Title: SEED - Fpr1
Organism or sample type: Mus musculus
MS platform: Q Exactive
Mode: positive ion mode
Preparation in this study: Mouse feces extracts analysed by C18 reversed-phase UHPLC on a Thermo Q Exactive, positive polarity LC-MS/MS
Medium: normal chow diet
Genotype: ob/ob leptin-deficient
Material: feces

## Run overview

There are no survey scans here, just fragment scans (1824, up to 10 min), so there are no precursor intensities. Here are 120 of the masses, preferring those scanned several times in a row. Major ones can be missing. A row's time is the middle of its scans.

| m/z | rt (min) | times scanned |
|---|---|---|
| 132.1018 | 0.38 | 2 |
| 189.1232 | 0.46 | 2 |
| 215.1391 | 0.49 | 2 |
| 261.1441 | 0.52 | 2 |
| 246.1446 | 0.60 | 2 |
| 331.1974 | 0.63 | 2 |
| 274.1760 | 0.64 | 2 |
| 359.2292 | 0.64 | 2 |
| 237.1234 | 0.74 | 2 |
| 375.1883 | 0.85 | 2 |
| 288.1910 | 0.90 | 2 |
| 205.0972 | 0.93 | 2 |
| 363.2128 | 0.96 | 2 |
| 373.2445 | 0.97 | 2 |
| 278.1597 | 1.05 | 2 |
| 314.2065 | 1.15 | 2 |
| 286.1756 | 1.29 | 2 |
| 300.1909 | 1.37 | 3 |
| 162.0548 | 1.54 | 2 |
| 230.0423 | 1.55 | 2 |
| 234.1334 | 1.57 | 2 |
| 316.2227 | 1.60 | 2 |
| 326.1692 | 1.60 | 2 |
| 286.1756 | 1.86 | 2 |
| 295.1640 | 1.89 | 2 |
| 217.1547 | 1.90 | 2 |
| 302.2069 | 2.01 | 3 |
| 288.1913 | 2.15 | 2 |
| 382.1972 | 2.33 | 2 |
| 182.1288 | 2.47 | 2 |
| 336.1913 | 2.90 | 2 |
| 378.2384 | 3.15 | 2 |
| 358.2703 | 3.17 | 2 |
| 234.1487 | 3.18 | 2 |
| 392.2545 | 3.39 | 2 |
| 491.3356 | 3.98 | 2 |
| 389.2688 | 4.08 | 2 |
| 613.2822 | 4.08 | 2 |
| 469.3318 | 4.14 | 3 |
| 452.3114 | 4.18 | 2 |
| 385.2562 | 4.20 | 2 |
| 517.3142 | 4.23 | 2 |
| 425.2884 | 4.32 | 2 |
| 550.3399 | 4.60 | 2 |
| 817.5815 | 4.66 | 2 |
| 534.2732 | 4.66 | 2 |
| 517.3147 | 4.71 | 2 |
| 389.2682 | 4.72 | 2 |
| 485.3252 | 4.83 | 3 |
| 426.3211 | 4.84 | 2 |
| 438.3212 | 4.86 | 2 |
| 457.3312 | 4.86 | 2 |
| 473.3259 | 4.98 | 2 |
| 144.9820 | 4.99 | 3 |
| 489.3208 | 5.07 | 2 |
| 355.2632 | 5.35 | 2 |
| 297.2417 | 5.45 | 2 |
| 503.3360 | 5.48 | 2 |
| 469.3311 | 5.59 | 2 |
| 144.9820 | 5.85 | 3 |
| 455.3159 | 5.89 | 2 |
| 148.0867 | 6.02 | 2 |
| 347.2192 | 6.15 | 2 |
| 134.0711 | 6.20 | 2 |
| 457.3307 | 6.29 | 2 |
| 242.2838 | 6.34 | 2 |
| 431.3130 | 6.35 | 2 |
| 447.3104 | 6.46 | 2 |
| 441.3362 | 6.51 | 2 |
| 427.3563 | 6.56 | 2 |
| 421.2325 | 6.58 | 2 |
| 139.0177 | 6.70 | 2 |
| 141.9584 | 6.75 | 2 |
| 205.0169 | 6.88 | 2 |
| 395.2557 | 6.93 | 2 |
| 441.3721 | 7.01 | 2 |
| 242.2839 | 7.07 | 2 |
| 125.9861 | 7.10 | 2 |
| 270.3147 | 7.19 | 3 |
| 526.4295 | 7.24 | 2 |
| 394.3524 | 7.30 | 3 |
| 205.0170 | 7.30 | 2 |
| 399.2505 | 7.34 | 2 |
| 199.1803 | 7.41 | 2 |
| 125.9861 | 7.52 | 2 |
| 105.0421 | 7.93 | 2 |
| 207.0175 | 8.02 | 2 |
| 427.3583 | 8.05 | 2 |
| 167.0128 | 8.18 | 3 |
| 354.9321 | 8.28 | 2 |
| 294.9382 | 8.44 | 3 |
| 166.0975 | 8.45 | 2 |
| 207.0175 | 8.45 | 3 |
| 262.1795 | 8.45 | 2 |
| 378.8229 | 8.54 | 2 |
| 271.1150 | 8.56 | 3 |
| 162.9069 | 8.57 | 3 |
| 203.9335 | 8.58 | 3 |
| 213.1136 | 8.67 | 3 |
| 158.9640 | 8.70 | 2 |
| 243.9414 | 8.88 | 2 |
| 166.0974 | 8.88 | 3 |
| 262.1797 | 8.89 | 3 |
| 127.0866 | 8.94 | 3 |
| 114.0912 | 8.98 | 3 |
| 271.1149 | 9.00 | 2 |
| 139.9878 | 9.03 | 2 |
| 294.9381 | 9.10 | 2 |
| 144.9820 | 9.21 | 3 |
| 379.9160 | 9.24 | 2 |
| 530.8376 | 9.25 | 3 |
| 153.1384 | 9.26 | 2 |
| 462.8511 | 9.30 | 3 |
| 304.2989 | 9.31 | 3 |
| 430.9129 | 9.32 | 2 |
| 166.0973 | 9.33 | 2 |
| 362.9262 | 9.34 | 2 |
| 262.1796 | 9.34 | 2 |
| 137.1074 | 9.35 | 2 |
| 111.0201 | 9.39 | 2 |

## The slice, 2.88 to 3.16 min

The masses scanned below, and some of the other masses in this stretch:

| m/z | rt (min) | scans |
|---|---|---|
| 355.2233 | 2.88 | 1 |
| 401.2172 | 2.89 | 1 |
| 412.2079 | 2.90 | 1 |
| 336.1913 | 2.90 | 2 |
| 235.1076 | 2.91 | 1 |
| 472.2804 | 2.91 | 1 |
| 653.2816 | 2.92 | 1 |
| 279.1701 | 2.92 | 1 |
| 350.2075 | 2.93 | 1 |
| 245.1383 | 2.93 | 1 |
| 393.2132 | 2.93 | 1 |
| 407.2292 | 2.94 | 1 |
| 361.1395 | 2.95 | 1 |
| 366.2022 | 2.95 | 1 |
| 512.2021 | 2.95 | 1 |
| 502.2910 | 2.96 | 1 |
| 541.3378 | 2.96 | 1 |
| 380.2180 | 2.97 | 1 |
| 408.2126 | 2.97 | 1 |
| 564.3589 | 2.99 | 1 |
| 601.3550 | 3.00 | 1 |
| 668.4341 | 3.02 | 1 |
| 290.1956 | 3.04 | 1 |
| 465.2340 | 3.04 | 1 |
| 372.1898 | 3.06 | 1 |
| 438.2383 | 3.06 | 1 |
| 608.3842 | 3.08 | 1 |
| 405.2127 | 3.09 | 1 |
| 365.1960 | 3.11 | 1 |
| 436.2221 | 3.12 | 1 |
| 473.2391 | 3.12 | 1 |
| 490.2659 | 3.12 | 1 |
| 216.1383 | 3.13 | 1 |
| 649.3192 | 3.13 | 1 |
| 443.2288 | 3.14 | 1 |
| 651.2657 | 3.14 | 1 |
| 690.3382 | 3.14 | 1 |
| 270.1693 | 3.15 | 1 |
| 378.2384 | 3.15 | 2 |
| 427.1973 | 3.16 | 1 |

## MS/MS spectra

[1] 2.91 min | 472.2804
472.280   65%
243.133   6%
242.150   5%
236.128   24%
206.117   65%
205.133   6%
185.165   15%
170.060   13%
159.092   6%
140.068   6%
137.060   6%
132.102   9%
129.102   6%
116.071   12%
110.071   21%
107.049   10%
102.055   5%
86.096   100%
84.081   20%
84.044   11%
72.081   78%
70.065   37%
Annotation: C26H38N3O5+; most likely C26H37N3O5 as [M+H]+. No structure assigned. A better scan would help confirm this.
Possible structures for C26H37N3O5 [M+H]+ (probability): COc1cc(CCC(=O)NCCCN(CCCCN)C(=O)CCc2ccc(O)cc2)ccc1O (in silico): 10%; COc1cc(CCC(=O)N(CCCCN)CCCNC(=O)CCc2ccc(O)cc2)ccc1O (in silico): 4%; none of these: 86%

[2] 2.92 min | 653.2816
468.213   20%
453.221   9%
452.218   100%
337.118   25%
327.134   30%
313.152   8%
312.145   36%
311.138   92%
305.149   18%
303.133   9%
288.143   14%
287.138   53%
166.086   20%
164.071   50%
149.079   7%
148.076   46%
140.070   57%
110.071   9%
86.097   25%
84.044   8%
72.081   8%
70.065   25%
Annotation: Tentative composition C33H41N4O10+.

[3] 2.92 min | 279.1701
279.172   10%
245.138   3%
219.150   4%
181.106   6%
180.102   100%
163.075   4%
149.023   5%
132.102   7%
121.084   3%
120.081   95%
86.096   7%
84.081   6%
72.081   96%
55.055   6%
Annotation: Fragments: 180.102 C10H14NO2+, 72.081 C4H10N+. [M+H]+ of C15H22N2O3; a weak lead is COC(=O)C(Cc1ccccc1)NC(=O)C(N)C(C)C or something close to it.

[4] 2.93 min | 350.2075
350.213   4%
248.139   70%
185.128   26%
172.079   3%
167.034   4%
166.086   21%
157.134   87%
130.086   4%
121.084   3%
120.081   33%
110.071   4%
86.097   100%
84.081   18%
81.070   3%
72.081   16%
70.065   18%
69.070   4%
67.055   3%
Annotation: Assigned ions: 248.139 C13H18N3O2+, 157.134 C8H17N2O+, 86.097 C5H12N+. C18H28N3O4+; most likely C18H27N3O4 as [M+H]+. No structure assigned. Class: Polypeptides.
Possible structures for C18H27N3O4 [M+H]+ (probability): Leu-Ala-Phe, CC(C)CC(N)C(=O)NC(C)C(=O)NC(Cc1ccccc1)C(=O)O: 11%; Ile-Ala-Phe, CCC(C)C(N)C(=O)NC(C)C(=O)NC(Cc1ccccc1)C(=O)O: 8%; Ala-Ile-Phe, CCC(C)C(NC(=O)C(C)N)C(=O)NC(Cc1ccccc1)C(=O)O: 3%; none of these: 78%

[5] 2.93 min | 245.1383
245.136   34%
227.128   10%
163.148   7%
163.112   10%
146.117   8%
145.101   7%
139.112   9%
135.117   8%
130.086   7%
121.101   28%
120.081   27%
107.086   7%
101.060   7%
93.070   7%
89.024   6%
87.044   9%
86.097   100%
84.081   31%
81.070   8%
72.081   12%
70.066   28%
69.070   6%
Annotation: Neutral losses: H2O to 227.128. By mass alone: 121.101 C9H13+, 120.081 C8H10N+, 86.097 C5H12N+, 84.081 C5H10N+, 70.066 C4H8N+.

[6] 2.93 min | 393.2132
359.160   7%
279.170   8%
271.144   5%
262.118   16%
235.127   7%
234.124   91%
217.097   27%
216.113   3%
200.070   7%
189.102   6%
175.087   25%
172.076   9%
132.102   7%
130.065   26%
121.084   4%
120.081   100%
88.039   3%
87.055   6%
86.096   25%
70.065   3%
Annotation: [M+H]+ of C19H28N4O5; a weak lead is Asn-Phe-Leu, CC(C)CC(NC(=O)C(Cc1ccccc1)NC(=O)C(N)CC(N)=O)C(=O)O or something close to it. Class: Polypeptides.
Possible structures for C19H28N4O5 [M+H]+ (probability): Asn-Phe-Leu, CC(C)CC(NC(=O)C(Cc1ccccc1)NC(=O)C(N)CC(N)=O)C(=O)O: 32%; Asn-Phe-Ile, CCC(C)C(NC(=O)C(Cc1ccccc1)NC(=O)C(N)CC(N)=O)C(=O)O: 9%; none of these: 59%

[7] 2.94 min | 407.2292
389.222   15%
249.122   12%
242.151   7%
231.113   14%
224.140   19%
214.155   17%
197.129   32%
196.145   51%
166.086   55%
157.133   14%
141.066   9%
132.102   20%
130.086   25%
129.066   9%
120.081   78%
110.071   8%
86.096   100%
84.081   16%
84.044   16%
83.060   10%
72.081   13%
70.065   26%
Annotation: Peaks explained: 196.145 C10H18N3O+, 166.086 C9H12NO2+, 120.081 C8H10N+, 86.096 C5H12N+. [M+H]+ of C20H30N4O5; a weak lead is Gln-Leu-Phe, CC(C)CC(NC(=O)C(N)CCC(N)=O)C(=O)NC(Cc1ccccc1)C(=O)O or something close to it.

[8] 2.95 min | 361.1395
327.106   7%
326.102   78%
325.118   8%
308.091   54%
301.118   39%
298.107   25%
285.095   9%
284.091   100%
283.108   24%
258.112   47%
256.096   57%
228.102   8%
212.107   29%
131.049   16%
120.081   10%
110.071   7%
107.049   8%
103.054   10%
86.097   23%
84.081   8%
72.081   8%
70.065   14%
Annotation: Neutral losses: H2O + NH3 to 326.102, C2H4O2 to 301.118. Tentative composition C18H21N2O6+. A better scan would help confirm this.

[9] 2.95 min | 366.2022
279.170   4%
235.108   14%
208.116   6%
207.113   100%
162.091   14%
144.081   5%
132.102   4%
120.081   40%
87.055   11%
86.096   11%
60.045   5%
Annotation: Assigned ions: 207.113 C11H15N2O2+, 120.081 C8H10N+. Composition C18H28N3O5+; not identified further.

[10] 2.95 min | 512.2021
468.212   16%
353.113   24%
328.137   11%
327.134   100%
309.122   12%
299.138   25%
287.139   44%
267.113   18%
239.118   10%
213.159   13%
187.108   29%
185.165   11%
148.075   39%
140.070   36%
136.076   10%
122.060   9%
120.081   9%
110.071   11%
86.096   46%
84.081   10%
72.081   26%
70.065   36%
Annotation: Neutral losses: CO2 to 468.212, C8H13NO5 to 309.122. Tentative composition C26H30N3O8+. A better scan would help confirm this.

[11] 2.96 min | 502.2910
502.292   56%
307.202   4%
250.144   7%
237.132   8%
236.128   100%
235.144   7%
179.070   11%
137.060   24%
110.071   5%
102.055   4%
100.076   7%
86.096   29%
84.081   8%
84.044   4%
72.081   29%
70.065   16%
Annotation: Fragment formulas: 236.128 C13H18NO3+, 86.096 C5H12N+, 72.081 C4H10N+. C27H40N3O6+; most likely C27H39N3O6 as [M+H]+. No structure assigned.
Possible structures for C27H39N3O6 [M+H]+ (probability): COc1cc(CCC(=O)NCCCCNCCCNC(=O)CCc2ccc(O)c(OC)c2)ccc1O (in silico): 16%; COc1ccc(CCC(=O)NCCCCNCCCNC(=O)CCc2ccc(OC)c(O)c2)cc1O (in silico): 3%; none of these: 81%

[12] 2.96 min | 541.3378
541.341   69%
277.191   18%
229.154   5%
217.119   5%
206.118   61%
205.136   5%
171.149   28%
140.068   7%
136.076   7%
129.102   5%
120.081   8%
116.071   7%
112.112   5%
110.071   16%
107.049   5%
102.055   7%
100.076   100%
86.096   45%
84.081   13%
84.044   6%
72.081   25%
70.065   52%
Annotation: C30H45N4O5+; most likely C30H44N4O5 as [M+H]+. No structure assigned. Class: Phenols. A better scan would help confirm this.
Possible structures for C30H44N4O5 [M+H]+ (probability): CC(=O)NCCCNCCCCN(CCCNC(=O)CCc1ccc(O)cc1)C(=O)CCc1ccc(O)cc1 (in silico): 14%; none of these: 86%

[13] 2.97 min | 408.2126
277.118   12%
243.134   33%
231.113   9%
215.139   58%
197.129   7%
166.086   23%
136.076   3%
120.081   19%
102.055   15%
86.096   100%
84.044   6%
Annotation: Assigned product ions: 215.139 C10H19N2O3+, 86.096 C5H12N+. [M+H]+ of C20H29N3O6; a weak lead is Ile-Glu-Phe, CCC(C)C(N)C(=O)NC(CCC(=O)O)C(=O)NC(Cc1ccccc1)C(=O)O or something close to it.
Possible structures for C20H29N3O6 [M+H]+ (probability): Ile-Glu-Phe, CCC(C)C(N)C(=O)NC(CCC(=O)O)C(=O)NC(Cc1ccccc1)C(=O)O: 34%; Leu-Glu-Phe, CC(C)CC(N)C(=O)NC(CCC(=O)O)C(=O)NC(Cc1ccccc1)C(=O)O: 9%; Glu-Ile-Phe, CCC(C)C(NC(=O)C(N)CCC(=O)O)C(=O)NC(Cc1ccccc1)C(=O)O: 4%; none of these: 53%

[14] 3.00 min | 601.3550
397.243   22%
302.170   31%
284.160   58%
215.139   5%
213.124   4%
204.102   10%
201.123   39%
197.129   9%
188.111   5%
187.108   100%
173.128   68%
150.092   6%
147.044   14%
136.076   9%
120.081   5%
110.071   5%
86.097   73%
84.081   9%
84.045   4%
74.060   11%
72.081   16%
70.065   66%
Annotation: Fragments: 284.160 C13H22N3O4+, 201.123 C9H17N2O3+, 187.108 C8H15N2O3+, 173.128 C8H17N2O2+, 86.097 C5H12N+, 70.065 C4H8N+. Tentative composition C27H49N6O9+.

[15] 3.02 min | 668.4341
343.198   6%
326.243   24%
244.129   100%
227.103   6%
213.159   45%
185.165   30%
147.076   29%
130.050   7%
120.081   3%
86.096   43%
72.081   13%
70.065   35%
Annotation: Fragment formulas: 244.129 C10H18N3O4+, 213.159 C11H21N2O2+, 86.096 C5H12N+, 70.065 C4H8N+. Composition C32H58N7O8+; not identified further.

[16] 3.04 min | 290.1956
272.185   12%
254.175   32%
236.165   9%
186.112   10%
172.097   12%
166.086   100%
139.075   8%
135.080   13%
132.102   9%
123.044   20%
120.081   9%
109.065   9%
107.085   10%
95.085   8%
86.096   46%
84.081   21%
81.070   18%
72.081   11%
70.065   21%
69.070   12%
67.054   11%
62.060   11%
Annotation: Neutral losses: H2O to 272.185, 2 H2O to 254.175. Fragment formulas: 254.175 C14H24NO3+, 86.096 C5H12N+, 84.081 C5H10N+, 70.065 C4H8N+. Tentative composition C14H28NO5+.

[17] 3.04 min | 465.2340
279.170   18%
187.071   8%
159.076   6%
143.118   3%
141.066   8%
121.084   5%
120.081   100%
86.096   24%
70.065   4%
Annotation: Fragments: 279.170 C15H23N2O3+, 187.071 C7H11N2O4+, 120.081 C8H10N+, 86.096 C5H12N+. C22H33N4O7+; most likely C22H32N4O7 as [M+H]+. No structure assigned.

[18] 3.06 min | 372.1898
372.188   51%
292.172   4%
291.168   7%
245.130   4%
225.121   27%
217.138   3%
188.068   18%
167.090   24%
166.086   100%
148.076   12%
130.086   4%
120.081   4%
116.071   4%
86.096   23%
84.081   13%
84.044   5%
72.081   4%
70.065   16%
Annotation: Assigned ions: 225.121 C9H18N2NaO3+, 188.068 C9H11NNaO2+, 166.086 C9H12NO2+, 86.096 C5H12N+, 84.081 C5H10N+, 70.065 C4H8N+. [M+Na]+ of C18H27N3O4; a weak lead is Ile-Ala-Phe, CCC(C)C(N)C(=O)NC(C)C(=O)NC(Cc1ccccc1)C(=O)O or something close to it.
Possible structures for C18H27N3O4 [M+Na]+ (probability): Ile-Ala-Phe, CCC(C)C(N)C(=O)NC(C)C(=O)NC(Cc1ccccc1)C(=O)O: 11%; none of these: 89%

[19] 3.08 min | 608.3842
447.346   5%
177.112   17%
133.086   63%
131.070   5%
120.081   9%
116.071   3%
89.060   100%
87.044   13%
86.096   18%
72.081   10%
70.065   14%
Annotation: Assigned product ions: 133.086 C6H13O3+, 89.060 C4H9O2+. [M+NH4]+ of C26H54O14, probably HO-PEG13-OH, OCCOCCOCCOCCOCCOCCOCCOCCOCCOCCOCCOCCOCCO.
Possible structures for C26H54O14 [M+NH4]+ (probability): HO-PEG13-OH, OCCOCCOCCOCCOCCOCCOCCOCCOCCOCCOCCOCCOCCO: 85%; none of these: 15%

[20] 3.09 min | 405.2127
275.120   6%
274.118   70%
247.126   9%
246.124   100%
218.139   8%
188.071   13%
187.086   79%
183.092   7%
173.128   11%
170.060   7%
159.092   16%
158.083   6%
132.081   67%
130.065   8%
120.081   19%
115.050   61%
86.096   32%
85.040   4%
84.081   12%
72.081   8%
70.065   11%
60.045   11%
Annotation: Fragments: 274.118 C14H16N3O3+, 246.124 C13H16N3O2+, 187.086 C11H11N2O+. [M+H]+ of C20H28N4O5; a weak lead is CCC(C)C(NC(=O)C(Cc1c[nH]c2ccccc12)NC(=O)C(N)CO)C(=O)O or something close to it. Class: Carboxylic acids and derivatives.
Possible structures for C20H28N4O5 [M+H]+ (probability): CCC(C)C(NC(=O)C(Cc1c[nH]c2ccccc12)NC(=O)C(N)CO)C(=O)O: 14%; CC(C)CC(NC(=O)C(Cc1c[nH]c2ccccc12)NC(=O)C(N)CO)C(=O)O: 10%; none of these: 76%

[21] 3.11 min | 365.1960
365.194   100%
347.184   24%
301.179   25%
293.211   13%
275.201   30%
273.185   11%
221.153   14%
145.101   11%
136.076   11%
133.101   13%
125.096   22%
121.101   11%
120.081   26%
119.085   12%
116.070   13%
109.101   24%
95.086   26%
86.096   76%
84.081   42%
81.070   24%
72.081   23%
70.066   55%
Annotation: By mass alone: 120.081 C8H10N+, 95.086 C7H11+, 86.096 C5H12N+, 84.081 C5H10N+, 70.066 C4H8N+.

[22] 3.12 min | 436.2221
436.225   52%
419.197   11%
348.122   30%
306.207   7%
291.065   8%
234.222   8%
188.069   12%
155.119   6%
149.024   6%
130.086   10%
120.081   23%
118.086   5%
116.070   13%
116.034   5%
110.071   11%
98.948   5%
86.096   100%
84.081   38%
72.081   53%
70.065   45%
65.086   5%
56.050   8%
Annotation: Neutral losses: NH3 to 419.197. C25H30N3O4+; most likely C25H29N3O4 as [M+H]+. No structure assigned. A better scan would help confirm this.
Possible structures for C25H29N3O4 [M+H]+ (probability): Cadabicine, O=C1C=Cc2ccc(O)c(c2)Oc2ccc(cc2)C=CC(=O)NCCCNCCCCN1: 20%; O=C1C=Cc2ccc(cc2)Oc2cc(ccc2O)C=CC(=O)NCCCNCCCCN1 (in silico): 6%; none of these: 74%

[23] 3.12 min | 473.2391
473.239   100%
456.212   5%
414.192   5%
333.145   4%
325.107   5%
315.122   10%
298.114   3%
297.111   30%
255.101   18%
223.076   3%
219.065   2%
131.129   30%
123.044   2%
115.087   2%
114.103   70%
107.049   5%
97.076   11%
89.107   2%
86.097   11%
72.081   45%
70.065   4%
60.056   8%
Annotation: C24H33N4O6+; most likely C24H32N4O6 as [M+H]+. No structure assigned.

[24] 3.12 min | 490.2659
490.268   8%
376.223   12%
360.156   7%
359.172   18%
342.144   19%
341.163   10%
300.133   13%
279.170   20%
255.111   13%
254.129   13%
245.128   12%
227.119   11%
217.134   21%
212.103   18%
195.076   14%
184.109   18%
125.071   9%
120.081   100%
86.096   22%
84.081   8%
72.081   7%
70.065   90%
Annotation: Assigned ions: 120.081 C8H10N+, 70.065 C4H8N+. C24H36N5O6+; most likely C24H35N5O6 as [M+H]+. No structure assigned.
Possible structures for C24H35N5O6 [M+H]+ (probability): CC(C)CC(NC(=O)C(Cc1ccccc1)NC(=O)C1CCCN1C(=O)C(N)CC(N)=O)C(=O)O (in silico): 8%; CCC(C)C(NC(=O)C(Cc1ccccc1)NC(=O)C1CCCN1C(=O)C(N)CC(N)=O)C(=O)O (in silico): 6%; none of these: 86%

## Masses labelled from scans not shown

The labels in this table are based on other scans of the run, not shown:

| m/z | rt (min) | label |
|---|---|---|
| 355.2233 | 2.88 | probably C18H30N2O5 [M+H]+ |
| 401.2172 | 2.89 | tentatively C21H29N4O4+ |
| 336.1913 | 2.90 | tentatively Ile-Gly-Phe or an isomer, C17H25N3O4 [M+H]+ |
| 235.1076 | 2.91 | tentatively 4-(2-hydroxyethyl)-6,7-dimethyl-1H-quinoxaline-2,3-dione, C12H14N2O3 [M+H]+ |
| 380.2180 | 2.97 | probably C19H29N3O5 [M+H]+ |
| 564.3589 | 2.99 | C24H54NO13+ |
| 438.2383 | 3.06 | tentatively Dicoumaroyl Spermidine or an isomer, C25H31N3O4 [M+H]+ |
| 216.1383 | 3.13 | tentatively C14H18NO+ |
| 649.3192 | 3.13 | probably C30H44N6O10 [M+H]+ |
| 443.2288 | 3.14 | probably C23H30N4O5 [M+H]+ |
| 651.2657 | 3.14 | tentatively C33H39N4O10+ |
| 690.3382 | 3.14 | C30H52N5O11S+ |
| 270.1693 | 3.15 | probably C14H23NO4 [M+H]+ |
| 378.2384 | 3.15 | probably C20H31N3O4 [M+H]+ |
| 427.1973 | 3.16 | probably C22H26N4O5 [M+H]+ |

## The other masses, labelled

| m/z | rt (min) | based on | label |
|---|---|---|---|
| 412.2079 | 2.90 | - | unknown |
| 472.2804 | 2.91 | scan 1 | probably C26H37N3O5 [M+H]+ |
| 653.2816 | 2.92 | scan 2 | tentatively C33H41N4O10+ |
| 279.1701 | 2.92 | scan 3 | tentatively COC(=O)C(Cc1ccccc1)NC(=O)C(N)C(C)C or an isomer, C15H22N2O3 [M+H]+ |
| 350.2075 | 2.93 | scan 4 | probably C18H27N3O4 [M+H]+ |
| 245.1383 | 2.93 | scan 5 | unknown |
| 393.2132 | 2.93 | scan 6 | tentatively Asn-Phe-Leu or an isomer, C19H28N4O5 [M+H]+ |
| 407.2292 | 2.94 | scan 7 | tentatively Gln-Leu-Phe or an isomer, C20H30N4O5 [M+H]+ |
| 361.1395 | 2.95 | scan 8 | tentatively C18H21N2O6+ |
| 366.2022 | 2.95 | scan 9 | C18H28N3O5+ |
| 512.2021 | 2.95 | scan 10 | tentatively C26H30N3O8+ |
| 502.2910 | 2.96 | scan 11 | probably C27H39N3O6 [M+H]+ |
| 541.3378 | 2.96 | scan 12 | probably C30H44N4O5 [M+H]+ |
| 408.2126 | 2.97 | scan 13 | tentatively Ile-Glu-Phe or an isomer, C20H29N3O6 [M+H]+ |
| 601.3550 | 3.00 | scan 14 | tentatively C27H49N6O9+ |
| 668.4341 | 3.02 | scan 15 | C32H58N7O8+ |
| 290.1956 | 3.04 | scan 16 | tentatively C14H28NO5+ |
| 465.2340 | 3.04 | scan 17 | probably C22H32N4O7 [M+H]+ |
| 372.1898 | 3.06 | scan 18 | tentatively Ile-Ala-Phe or an isomer, C18H27N3O4 [M+Na]+ |
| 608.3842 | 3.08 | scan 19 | likely HO-PEG13-OH, C26H54O14 [M+NH4]+, usually a lab contaminant |
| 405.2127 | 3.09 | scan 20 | tentatively CCC(C)C(NC(=O)C(Cc1c[nH]c2ccccc12)NC(=O)C(N)CO)C(=O)O or an isomer, C20H28N4O5 [M+H]+ |
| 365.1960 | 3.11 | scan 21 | unknown |
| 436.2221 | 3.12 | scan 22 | probably C25H29N3O4 [M+H]+ |
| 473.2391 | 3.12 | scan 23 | probably C24H32N4O6 [M+H]+ |
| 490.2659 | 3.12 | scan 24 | probably C24H35N5O6 [M+H]+ |